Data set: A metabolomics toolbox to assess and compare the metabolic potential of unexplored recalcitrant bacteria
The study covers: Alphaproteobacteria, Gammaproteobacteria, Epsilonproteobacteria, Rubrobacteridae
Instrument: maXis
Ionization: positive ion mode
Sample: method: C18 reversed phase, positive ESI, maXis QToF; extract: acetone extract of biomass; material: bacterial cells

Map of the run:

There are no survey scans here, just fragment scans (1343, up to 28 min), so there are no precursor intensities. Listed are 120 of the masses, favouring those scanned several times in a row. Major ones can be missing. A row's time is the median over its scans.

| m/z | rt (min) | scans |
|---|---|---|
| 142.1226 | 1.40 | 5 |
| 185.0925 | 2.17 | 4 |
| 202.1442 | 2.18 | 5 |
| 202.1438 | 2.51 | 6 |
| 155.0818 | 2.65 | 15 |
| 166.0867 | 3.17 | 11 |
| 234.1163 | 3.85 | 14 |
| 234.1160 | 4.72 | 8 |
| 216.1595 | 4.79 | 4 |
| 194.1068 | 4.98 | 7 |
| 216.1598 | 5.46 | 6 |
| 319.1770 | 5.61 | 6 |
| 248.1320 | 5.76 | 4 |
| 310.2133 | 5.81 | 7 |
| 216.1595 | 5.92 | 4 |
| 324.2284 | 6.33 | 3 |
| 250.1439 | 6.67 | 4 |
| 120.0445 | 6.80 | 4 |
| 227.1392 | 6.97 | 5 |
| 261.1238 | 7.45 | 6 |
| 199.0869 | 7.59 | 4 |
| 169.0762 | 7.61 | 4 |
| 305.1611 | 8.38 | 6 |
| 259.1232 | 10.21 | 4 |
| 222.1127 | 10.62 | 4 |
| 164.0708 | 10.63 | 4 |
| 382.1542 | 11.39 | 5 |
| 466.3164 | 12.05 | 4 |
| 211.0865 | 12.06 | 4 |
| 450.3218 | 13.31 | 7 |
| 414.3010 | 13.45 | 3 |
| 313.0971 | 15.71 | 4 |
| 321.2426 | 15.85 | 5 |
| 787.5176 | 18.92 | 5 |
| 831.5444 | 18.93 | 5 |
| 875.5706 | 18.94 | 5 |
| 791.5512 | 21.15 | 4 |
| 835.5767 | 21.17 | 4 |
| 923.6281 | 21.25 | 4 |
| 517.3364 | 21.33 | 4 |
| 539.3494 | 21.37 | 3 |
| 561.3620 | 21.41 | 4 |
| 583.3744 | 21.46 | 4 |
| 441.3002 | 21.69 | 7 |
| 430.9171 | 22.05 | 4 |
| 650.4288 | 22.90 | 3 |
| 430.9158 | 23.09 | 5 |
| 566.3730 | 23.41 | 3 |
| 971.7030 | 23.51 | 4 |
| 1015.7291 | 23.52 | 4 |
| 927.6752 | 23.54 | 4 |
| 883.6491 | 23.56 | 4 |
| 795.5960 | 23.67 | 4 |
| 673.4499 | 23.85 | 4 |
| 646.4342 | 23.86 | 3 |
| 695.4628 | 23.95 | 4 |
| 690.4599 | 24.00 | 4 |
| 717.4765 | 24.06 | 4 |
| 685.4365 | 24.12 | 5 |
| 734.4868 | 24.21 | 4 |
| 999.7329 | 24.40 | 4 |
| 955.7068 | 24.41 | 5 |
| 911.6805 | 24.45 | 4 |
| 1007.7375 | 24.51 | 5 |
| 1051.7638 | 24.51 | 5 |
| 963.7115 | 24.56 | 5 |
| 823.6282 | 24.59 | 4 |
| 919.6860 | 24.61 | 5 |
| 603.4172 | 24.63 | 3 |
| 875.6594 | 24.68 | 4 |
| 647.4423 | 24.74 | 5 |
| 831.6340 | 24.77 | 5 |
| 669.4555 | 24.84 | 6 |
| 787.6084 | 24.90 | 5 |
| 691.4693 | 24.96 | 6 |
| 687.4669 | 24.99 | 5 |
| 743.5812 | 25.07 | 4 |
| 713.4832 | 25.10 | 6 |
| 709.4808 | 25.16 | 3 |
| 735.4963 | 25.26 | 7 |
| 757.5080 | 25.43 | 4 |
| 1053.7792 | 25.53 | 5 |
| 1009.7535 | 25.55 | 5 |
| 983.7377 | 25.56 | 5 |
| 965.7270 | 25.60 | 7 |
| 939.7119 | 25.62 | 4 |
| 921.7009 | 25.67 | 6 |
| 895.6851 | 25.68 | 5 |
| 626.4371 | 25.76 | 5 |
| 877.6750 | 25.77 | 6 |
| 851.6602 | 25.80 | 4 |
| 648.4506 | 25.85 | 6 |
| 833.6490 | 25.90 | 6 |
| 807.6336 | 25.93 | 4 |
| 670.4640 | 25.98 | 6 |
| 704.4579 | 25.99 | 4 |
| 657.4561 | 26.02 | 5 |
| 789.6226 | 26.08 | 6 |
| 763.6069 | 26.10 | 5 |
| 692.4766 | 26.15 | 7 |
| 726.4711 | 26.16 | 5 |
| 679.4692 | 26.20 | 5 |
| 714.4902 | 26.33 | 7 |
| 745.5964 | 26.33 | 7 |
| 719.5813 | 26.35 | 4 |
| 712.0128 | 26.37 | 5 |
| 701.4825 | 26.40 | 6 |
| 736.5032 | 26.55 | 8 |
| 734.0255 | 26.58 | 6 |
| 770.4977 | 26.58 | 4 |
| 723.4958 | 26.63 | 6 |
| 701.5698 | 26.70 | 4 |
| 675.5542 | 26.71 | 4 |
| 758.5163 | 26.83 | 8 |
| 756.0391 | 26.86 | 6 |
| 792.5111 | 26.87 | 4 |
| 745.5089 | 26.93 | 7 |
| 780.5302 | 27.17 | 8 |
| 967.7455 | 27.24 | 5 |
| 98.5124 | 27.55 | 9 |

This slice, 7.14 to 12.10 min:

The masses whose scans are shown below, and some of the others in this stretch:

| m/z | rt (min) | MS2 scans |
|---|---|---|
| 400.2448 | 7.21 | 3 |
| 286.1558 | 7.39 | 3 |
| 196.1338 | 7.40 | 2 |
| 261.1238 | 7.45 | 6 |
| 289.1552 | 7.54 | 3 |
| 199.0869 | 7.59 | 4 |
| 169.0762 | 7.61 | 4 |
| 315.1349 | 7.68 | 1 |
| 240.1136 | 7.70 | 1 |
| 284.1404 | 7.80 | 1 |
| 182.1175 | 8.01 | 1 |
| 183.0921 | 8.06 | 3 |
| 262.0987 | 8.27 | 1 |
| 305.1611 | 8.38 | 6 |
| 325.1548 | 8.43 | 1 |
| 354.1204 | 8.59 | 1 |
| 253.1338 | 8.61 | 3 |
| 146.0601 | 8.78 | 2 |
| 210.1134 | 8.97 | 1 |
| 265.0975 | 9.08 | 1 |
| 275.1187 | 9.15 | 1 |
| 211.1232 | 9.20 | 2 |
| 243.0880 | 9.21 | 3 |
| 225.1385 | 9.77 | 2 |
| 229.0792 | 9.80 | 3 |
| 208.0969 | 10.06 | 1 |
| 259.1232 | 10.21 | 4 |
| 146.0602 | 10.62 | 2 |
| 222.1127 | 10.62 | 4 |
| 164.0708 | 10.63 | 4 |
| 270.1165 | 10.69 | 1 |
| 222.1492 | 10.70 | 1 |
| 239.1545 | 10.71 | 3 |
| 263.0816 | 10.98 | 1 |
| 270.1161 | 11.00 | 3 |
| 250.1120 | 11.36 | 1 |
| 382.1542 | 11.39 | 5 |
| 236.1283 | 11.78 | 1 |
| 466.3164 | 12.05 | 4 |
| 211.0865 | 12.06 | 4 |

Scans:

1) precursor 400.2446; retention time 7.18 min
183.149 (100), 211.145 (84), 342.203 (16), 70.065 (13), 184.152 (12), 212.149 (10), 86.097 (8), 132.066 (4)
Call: C19H34N3O6+; most likely C19H33N3O6 as [M+H]+. No structure assigned. Estimated probability 0.93.
Peak assignments: 70.065 C4H8N+; 86.097 C5H12N+; 132.066 C5H10NO3+; 183.149 C10H19N2O+; 211.145 C11H19N2O2+ (loss of C8H15NO4); 342.203 C16H28N3O5+ (loss of C3H6O)

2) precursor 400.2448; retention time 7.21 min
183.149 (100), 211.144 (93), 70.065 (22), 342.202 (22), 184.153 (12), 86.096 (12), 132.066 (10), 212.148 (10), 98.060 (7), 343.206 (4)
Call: C19H34N3O6+; most likely C19H33N3O6 as [M+H]+. No structure assigned. Estimated probability 0.93.
Peak assignments: 70.065 C4H8N+; 86.096 C5H12N+; 98.060 C5H8NO+; 132.066 C5H10NO3+; 183.149 C10H19N2O+; 211.144 C11H19N2O2+ (loss of C8H15NO4); 342.202 C16H28N3O5+ (loss of C3H6O)

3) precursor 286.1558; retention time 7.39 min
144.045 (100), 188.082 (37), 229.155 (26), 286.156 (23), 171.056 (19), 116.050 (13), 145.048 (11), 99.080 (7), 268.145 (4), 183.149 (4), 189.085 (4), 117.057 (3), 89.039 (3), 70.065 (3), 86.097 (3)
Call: Tentative composition C16H20N3O2+. Estimated probability 0.70.
Peak assignments: 99.080 C6H11O+ (loss of C10H9N3O); 116.050 C8H6N+ (loss of C8H14N2O2); 144.045 C9H6NO+ (loss of C7H14N2O); 171.056 C10H7N2O+ (loss of C6H13NO); 188.082 C10H10N3O+ (loss of C6H10O); 268.145 C16H18N3O+ (loss of H2O); 286.156 C16H20N3O2+ (precursor)

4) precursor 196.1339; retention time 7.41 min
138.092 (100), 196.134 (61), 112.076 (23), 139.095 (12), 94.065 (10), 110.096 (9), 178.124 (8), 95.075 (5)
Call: Composition C11H18NO2+; not identified further. Estimated probability 0.99.
Peak assignments: 94.065 C6H8N+ (loss of C5H10O2); 110.096 C7H12N+ (loss of C4H6O2); 112.076 C6H10NO+ (loss of C5H8O); 138.092 C8H12NO+ (loss of C3H6O); 178.124 C11H16NO+ (loss of H2O); 196.134 C11H18NO2+ (precursor)

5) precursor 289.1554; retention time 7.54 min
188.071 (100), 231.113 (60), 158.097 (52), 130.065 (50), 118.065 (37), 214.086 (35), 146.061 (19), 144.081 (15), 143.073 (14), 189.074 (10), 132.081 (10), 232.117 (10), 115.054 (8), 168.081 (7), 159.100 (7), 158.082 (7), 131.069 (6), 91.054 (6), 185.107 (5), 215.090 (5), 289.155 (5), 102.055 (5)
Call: C16H20N2O3, [M+H]+: CC(=O)CC(C)NC(Cc1c[nH]c2ccccc12)C(=O)O or an isomer (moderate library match).
Peak assignments: 102.055 C4H8NO2+ (loss of C12H13NO); 118.065 C8H8N+ (loss of C8H13NO3); 130.065 C9H8N+ (loss of C7H13NO3); 132.081 C9H10N+ (loss of C7H11NO3); 143.073 C10H9N+•; 144.081 C10H10N+ (loss of C6H11NO3); 146.061 C9H8NO+ (loss of C7H13NO2); 158.097 C11H12N+ (loss of C5H9NO3); 168.081 C12H10N+ (loss of C4H11NO3); 185.107 C12H13N2+ (loss of C4H8O3); 188.071 C11H10NO2+ (loss of C5H11NO); 214.086 C13H12NO2+ (loss of C3H9NO); 231.113 C13H15N2O2+ (loss of C3H6O); 289.155 C16H21N2O3+ (precursor)

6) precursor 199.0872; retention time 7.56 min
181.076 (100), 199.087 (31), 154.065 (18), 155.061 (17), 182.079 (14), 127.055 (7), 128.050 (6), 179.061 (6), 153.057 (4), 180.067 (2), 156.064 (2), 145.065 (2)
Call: C12H11N2O+; most likely C12H10N2O as [M+H]+. No structure assigned. Estimated probability 0.99.
Structure candidates for C12H10N2O [M+H]+, most likely first: OCc1nccc2c1[nH]c1ccccc12 (0.19); 9H-pyrido[3,4-b]indol-3-ylmethanol, OCc1cc2c(cn1)[nH]c1ccccc12 (0.12); other (0.69)
Peak assignments: 127.055 C10H7+ (loss of C2H4N2O); 128.050 C9H6N+ (loss of C3H5NO); 154.065 C11H8N+ (loss of CH3NO); 155.061 C10H7N2+ (loss of C2H4O); 181.076 C12H9N2+ (loss of H2O); 199.087 C12H11N2O+ (precursor)

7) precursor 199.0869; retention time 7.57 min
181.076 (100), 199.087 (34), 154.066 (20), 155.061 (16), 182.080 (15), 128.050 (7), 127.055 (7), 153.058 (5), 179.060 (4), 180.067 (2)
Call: C12H11N2O+; most likely C12H10N2O as [M+H]+. No structure assigned. Estimated probability 0.99.
Structure candidates for C12H10N2O [M+H]+, most likely first: OCc1nccc2c1[nH]c1ccccc12 (0.19); 9H-pyrido[3,4-b]indol-3-ylmethanol, OCc1cc2c(cn1)[nH]c1ccccc12 (0.12); other (0.69)
Peak assignments: 127.055 C10H7+ (loss of C2H4N2O); 128.050 C9H6N+ (loss of C3H5NO); 154.066 C11H8N+ (loss of CH3NO); 155.061 C10H7N2+ (loss of C2H4O); 181.076 C12H9N2+ (loss of H2O); 199.087 C12H11N2O+ (precursor)

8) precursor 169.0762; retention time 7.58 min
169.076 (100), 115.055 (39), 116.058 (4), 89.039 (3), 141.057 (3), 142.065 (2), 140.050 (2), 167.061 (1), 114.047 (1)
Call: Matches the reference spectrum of Norharman. Formula C11H8N2, ion [M+H]+, structure n1ccc2c(c1)[nH]c1ccccc12.
Peak assignments: 115.055 C9H7+ (loss of C2H2N2); 140.050 C10H6N+ (loss of CH3N); 142.065 C10H8N+ (loss of HCN); 169.076 C11H9N2+ (precursor)

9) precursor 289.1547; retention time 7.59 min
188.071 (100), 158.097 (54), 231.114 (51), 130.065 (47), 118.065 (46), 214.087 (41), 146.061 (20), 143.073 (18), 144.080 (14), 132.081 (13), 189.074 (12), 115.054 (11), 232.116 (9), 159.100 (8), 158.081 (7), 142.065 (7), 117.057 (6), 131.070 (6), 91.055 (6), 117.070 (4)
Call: [M+H]+ of C16H20N2O3; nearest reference c1cccc2c(CC(NC(C)CC(C)=O)C(=O)O)c[nH]c12, or a close isomer.
Peak assignments: 118.065 C8H8N+ (loss of C8H13NO3); 130.065 C9H8N+ (loss of C7H13NO3); 132.081 C9H10N+ (loss of C7H11NO3); 143.073 C10H9N+•; 144.080 C10H10N+ (loss of C6H11NO3); 146.061 C9H8NO+ (loss of C7H13NO2); 158.097 C11H12N+ (loss of C5H9NO3); 188.071 C11H10NO2+ (loss of C5H11NO); 214.087 C13H12NO2+ (loss of C3H9NO); 231.114 C13H15N2O2+ (loss of C3H6O)

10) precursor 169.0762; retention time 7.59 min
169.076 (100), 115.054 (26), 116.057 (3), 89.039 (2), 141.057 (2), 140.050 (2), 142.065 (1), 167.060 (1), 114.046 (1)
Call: [M+H]+, C11H8N2, c1ccc2c(c1)[nH]c1cnccc12, Norharman [level 2].
Peak assignments: 115.054 C9H7+ (loss of C2H2N2); 140.050 C10H6N+ (loss of CH3N); 142.065 C10H8N+ (loss of HCN); 169.076 C11H9N2+ (precursor)

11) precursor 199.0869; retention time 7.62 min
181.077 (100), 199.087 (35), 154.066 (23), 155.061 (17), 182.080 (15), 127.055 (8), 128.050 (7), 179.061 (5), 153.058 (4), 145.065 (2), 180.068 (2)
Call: C12H11N2O+; most likely C12H10N2O as [M+H]+. No structure assigned. Estimated probability 0.99.
Structure candidates for C12H10N2O [M+H]+, most likely first: OCc1nccc2c1[nH]c1ccccc12 (0.19); 9H-pyrido[3,4-b]indol-3-ylmethanol, OCc1cc2c(cn1)[nH]c1ccccc12 (0.12); other (0.69)
Peak assignments: 127.055 C10H7+ (loss of C2H4N2O); 128.050 C9H6N+ (loss of C3H5NO); 154.066 C11H8N+ (loss of CH3NO); 155.061 C10H7N2+ (loss of C2H4O); 181.077 C12H9N2+ (loss of H2O); 199.087 C12H11N2O+ (precursor)

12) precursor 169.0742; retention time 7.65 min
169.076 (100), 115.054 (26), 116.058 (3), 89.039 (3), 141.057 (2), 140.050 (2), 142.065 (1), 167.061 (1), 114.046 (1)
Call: Low-mass fragments fit 142.065 C10H8N+, 115.054 C9H7+, 89.039 C7H5+.

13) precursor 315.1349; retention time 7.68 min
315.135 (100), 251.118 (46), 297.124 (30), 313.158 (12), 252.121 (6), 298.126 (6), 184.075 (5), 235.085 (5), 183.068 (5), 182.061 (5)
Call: C17H19N2O4+; most likely C17H18N2O4 as [M+H]+. No structure assigned. Estimated probability 0.84.
Peak assignments: 182.061 C12H8NO+ (loss of C5H11NO3); 183.068 C12H9NO+•; 184.075 C12H10NO+ (loss of C5H9NO3); 235.085 C12H13NO4+•; 251.118 C16H15N2O+ (loss of CH2O2 + H2O); 297.124 C17H17N2O3+ (loss of H2O); 315.135 C17H19N2O4+ (precursor)

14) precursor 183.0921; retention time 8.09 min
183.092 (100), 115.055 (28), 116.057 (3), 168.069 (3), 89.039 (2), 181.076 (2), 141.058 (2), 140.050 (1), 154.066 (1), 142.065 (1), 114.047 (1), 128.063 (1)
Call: Putatively Harman (C12H10N2, [M+H]+): Cc1nccc2c1[nH]c1ccccc12.
Peak assignments: 89.039 C7H5+ (loss of C5H6N2); 115.055 C9H7+ (loss of C3H4N2); 140.050 C10H6N+ (loss of C2H5N); 142.065 C10H8N+ (loss of C2H3N); 154.066 C11H8N+ (loss of CH3N); 168.069 C11H8N2+•; 183.092 C12H11N2+ (precursor)

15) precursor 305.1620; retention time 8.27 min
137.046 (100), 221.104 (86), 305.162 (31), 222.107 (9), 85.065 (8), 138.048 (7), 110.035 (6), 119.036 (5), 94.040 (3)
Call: C15H21N4O3+; most likely C15H20N4O3 as [M+H]+. No structure assigned. Estimated probability 0.96.
Peak assignments: 85.065 C5H9O+; 110.035 C4H4N3O+ (loss of C11H17NO2); 119.036 C5H3N4+ (loss of C10H18O3); 137.046 C5H5N4O+ (loss of C10H16O2); 221.104 C10H13N4O2+ (loss of C5H8O); 305.162 C15H21N4O3+ (precursor)

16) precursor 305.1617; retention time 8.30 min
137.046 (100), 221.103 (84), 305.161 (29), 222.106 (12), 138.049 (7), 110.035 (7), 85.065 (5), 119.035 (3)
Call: C15H21N4O3+; most likely C15H20N4O3 as [M+H]+. No structure assigned. Estimated probability 0.96.
Peak assignments: 85.065 C5H9O+; 110.035 C4H4N3O+ (loss of C11H17NO2); 137.046 C5H5N4O+ (loss of C10H16O2); 221.103 C10H13N4O2+ (loss of C5H8O); 305.161 C15H21N4O3+ (precursor)

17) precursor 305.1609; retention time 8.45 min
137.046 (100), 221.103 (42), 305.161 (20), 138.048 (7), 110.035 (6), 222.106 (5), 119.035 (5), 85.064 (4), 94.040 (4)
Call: C15H21N4O3+; most likely C15H20N4O3 as [M+H]+. No structure assigned. Estimated probability 0.96.
Peak assignments: 85.064 C5H9O+; 110.035 C4H4N3O+ (loss of C11H17NO2); 119.035 C5H3N4+ (loss of C10H18O3); 137.046 C5H5N4O+ (loss of C10H16O2); 221.103 C10H13N4O2+ (loss of C5H8O); 305.161 C15H21N4O3+ (precursor)

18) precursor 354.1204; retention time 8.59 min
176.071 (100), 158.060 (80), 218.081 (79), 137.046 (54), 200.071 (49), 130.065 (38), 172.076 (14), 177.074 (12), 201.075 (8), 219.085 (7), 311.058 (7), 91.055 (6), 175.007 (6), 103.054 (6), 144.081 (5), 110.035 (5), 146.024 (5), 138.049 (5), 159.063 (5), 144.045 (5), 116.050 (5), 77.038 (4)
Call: Tentative composition C17H16N5O4+. Estimated probability 0.56.
Structure candidates for C17H15N5O4 [M+H]+, most likely first: COC(=O)c1c(C)c(C(=O)On2nnc3cccnc32)c2n1C1CC1C2 (0.10); other (0.90)
Peak assignments: 77.038 C6H5+; 91.055 C7H7+; 103.054 C8H7+; 110.035 C4H4N3O+; 116.050 C8H6N+; 130.065 C9H8N+; 137.046 C5H5N4O+; 144.045 C9H6NO+; 144.081 C10H10N+; 158.060 C10H8NO+ (loss of C7H8N4O3); 172.076 C11H10NO+ (loss of C6H6N4O3); 176.071 C10H10NO2+ (loss of C7H6N4O2); 200.071 C12H10NO2+ (loss of C5H6N4O2); 218.081 C12H12NO3+ (loss of C5H4N4O)

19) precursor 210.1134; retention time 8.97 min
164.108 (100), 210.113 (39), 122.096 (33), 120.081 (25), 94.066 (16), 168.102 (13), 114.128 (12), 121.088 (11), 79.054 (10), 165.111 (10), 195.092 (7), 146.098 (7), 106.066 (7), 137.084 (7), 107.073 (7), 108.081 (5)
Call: Tentative composition C11H16NO3+. Estimated probability 0.79.
Peak assignments: 79.054 C6H7+ (loss of C5H9NO3); 94.066 C6H8N+ (loss of C5H8O3); 106.066 C7H8N+ (loss of C4H8O3); 108.081 C7H10N+ (loss of C4H6O3); 120.081 C8H10N+ (loss of C3H6O3); 121.088 C8H11N+•; 122.096 C8H12N+ (loss of C3H4O3); 164.108 C10H14NO+ (loss of CH2O2); 168.102 C9H14NO2+ (loss of C2H2O); 210.113 C11H16NO3+ (precursor)

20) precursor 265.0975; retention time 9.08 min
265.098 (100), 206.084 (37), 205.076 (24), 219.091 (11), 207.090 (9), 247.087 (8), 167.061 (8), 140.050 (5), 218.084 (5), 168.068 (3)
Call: Likely Perlolyrine, OCc1ccc(-c2nccc3c2[nH]c2ccccc23)o1 (C16H12N2O2, [M+H]+). Estimated probability 0.77.
Structure candidates for C16H12N2O2 [M+H]+, most likely first: Perlolyrine, OCc1ccc(-c2nccc3c2[nH]c2ccccc23)o1 (0.77); [2-(9H-pyrido[3,4-b]indol-1-yl)furan-3-yl]methanol, OCc1ccoc1-c1nccc2c1[nH]c1ccccc12 (0.03); other (0.20)
Peak assignments: 140.050 C10H6N+ (loss of C6H7NO2); 167.061 C11H7N2+ (loss of C5H6O2); 205.076 C14H9N2+ (loss of C2H4O2); 206.084 C14H10N2+•; 218.084 C15H10N2+•; 219.091 C15H11N2+ (loss of CH2O2); 247.087 C16H11N2O+ (loss of H2O); 265.098 C16H13N2O2+ (precursor)

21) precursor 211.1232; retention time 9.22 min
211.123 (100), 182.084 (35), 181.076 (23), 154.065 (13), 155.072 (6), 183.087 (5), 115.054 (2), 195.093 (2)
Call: [M+H]+ of C14H14N2; best candidate, uncertain: 1-propyl-9H-pyrido[3,4-b]indole, CCCc1nccc2c1[nH]c1ccccc12. Estimated probability 0.67.
Structure candidates for C14H14N2 [M+H]+, most likely first: 1-propyl-9H-pyrido[3,4-b]indole, CCCc1nccc2c1[nH]c1ccccc12 (0.67); other (0.33)
Peak assignments: 115.054 C9H7+ (loss of C5H8N2); 154.065 C11H8N+ (loss of C3H7N); 155.072 C11H9N+•; 181.076 C12H9N2+ (loss of C2H6); 182.084 C12H10N2+•; 195.093 C13H11N2+ (loss of CH4); 211.123 C14H15N2+ (precursor)

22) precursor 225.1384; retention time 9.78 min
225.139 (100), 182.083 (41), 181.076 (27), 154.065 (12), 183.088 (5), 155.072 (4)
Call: Tentatively 1-butyl-9H-pyrido[3,4-b]indole, CCCCc1nccc2c1[nH]c1ccccc12 or a related isomer (C15H16N2, [M+H]+). Estimated probability 0.51.
Peak assignments: 154.065 C11H8N+ (loss of C4H9N); 181.076 C12H9N2+ (loss of C3H8); 182.083 C12H10N2+•; 225.139 C15H17N2+ (precursor)

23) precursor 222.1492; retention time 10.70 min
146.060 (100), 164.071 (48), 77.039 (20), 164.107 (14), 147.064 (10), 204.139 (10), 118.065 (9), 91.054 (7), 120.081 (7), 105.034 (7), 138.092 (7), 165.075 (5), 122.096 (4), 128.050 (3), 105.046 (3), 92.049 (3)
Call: Tentative composition C13H20NO2+. Some main peaks are unassigned, so the spectrum may be mixed.

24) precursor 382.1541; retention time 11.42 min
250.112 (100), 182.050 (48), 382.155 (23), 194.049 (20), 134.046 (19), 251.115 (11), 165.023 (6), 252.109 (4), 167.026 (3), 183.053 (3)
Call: Likely CSc1nc(NCC=C(C)C)c2ncn(C3OC(CO)C(O)C3O)c2n1 (C16H23N5O4S, [M+H]+). Estimated probability 0.77.
Structure candidates for C16H23N5O4S [M+H]+, most likely first: CSc1nc(NCC=C(C)C)c2ncn(C3OC(CO)C(O)C3O)c2n1 (0.77); other (0.23)
Peak assignments: 134.046 C5H4N5+; 165.023 C6H5N4S+; 182.050 C6H8N5S+; 250.112 C11H16N5S+ (loss of C5H8O4); 252.109 C10H14N5O3+ (loss of C6H10OS); 382.155 C16H24N5O4S+ (precursor)

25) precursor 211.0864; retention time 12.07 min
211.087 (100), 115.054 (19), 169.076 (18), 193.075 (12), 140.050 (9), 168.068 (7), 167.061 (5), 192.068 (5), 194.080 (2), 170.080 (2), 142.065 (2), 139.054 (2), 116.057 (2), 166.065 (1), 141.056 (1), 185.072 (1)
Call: Tentatively 1-acetyl beta carboline, CC(=O)c1nccc2c1[nH]c1ccccc12 or a related isomer (C13H10N2O, [M+H]+). Estimated probability 0.58.
Structure candidates for C13H10N2O [M+H]+, most likely first: 1-acetyl beta carboline, CC(=O)c1nccc2c1[nH]c1ccccc12 (0.48); 1-(1H-perimidin-2-yl)ethanone, CC(=O)C1=Nc2cccc3cccc(c23)N1 (0.06); 1-(9H-pyrido[3,4-b]indol-4-yl)ethanone, CC(=O)c1cncc2[nH]c3ccccc3c12 (0.03); other (0.43)
Peak assignments: 115.054 C9H7+ (loss of C4H4N2O); 139.054 C11H7+ (loss of C2H4N2O); 140.050 C10H6N+ (loss of C3H5NO); 142.065 C10H8N+ (loss of C3H3NO); 166.065 C12H8N+ (loss of CH3NO); 167.061 C11H7N2+ (loss of C2H4O); 168.068 C11H8N2+•; 169.076 C11H9N2+ (loss of C2H2O); 185.072 C11H9N2O+ (loss of C2H2); 192.068 C13H8N2+•; 193.075 C13H9N2+ (loss of H2O); 211.087 C13H11N2O+ (precursor)

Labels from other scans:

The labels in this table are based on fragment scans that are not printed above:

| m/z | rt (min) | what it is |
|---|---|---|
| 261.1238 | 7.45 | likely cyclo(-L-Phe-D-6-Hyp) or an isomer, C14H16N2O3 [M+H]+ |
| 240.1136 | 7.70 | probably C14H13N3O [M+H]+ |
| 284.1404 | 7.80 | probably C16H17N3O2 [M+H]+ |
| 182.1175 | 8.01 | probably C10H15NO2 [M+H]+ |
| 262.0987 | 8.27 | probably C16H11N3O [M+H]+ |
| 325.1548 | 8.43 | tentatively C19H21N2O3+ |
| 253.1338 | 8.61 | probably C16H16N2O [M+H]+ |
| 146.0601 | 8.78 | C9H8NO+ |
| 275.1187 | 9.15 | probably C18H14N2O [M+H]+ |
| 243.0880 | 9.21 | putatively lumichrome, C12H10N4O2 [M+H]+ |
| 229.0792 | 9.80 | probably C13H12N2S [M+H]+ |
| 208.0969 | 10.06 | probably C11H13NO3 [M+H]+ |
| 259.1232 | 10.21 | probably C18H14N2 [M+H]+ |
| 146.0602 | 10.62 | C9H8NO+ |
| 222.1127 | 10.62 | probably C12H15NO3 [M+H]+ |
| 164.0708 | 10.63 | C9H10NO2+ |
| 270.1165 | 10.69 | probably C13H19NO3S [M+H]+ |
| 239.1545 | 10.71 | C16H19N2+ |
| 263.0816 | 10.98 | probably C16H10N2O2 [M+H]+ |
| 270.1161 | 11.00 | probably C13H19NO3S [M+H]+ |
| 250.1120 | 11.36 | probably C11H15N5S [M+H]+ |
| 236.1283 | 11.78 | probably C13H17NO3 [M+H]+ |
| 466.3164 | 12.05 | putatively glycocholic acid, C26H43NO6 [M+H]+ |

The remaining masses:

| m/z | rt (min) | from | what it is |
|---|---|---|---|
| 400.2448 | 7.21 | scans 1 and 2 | probably C19H33N3O6 [M+H]+ |
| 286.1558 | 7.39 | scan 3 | tentatively C16H20N3O2+ |
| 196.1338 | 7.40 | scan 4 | C11H18NO2+ |
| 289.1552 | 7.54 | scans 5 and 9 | tentatively CC(=O)CC(C)NC(Cc1c[nH]c2ccccc12)C(=O)O or an isomer, C16H20N2O3 [M+H]+ |
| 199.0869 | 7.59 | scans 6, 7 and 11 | probably C12H10N2O [M+H]+ |
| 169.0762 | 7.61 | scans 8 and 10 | putatively Norharman, C11H8N2 [M+H]+ |
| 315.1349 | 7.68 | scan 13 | probably C17H18N2O4 [M+H]+ |
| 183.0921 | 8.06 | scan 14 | putatively Harman, C12H10N2 [M+H]+ |
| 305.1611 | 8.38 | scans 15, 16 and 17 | probably C15H20N4O3 [M+H]+ |
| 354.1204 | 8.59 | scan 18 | tentatively C17H16N5O4+ |
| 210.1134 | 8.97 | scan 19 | tentatively C11H16NO3+ |
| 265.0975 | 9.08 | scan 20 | likely Perlolyrine, C16H12N2O2 [M+H]+ |
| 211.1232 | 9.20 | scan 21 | tentatively 1-propyl-9H-pyrido[3,4-b]indole, C14H14N2 [M+H]+ |
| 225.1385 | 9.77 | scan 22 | tentatively 1-butyl-9H-pyrido[3,4-b]indole or an isomer, C15H16N2 [M+H]+ |
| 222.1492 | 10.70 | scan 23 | tentatively C13H20NO2+ (the spectrum may be mixed) |
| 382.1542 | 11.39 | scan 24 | likely CSc1nc(NCC=C(C)C)c2ncn(C3OC(CO)C(O)C3O)c2n1, C16H23N5O4S [M+H]+ |
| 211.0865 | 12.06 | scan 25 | tentatively 1-acetyl beta carboline or an isomer, C13H10N2O [M+H]+ |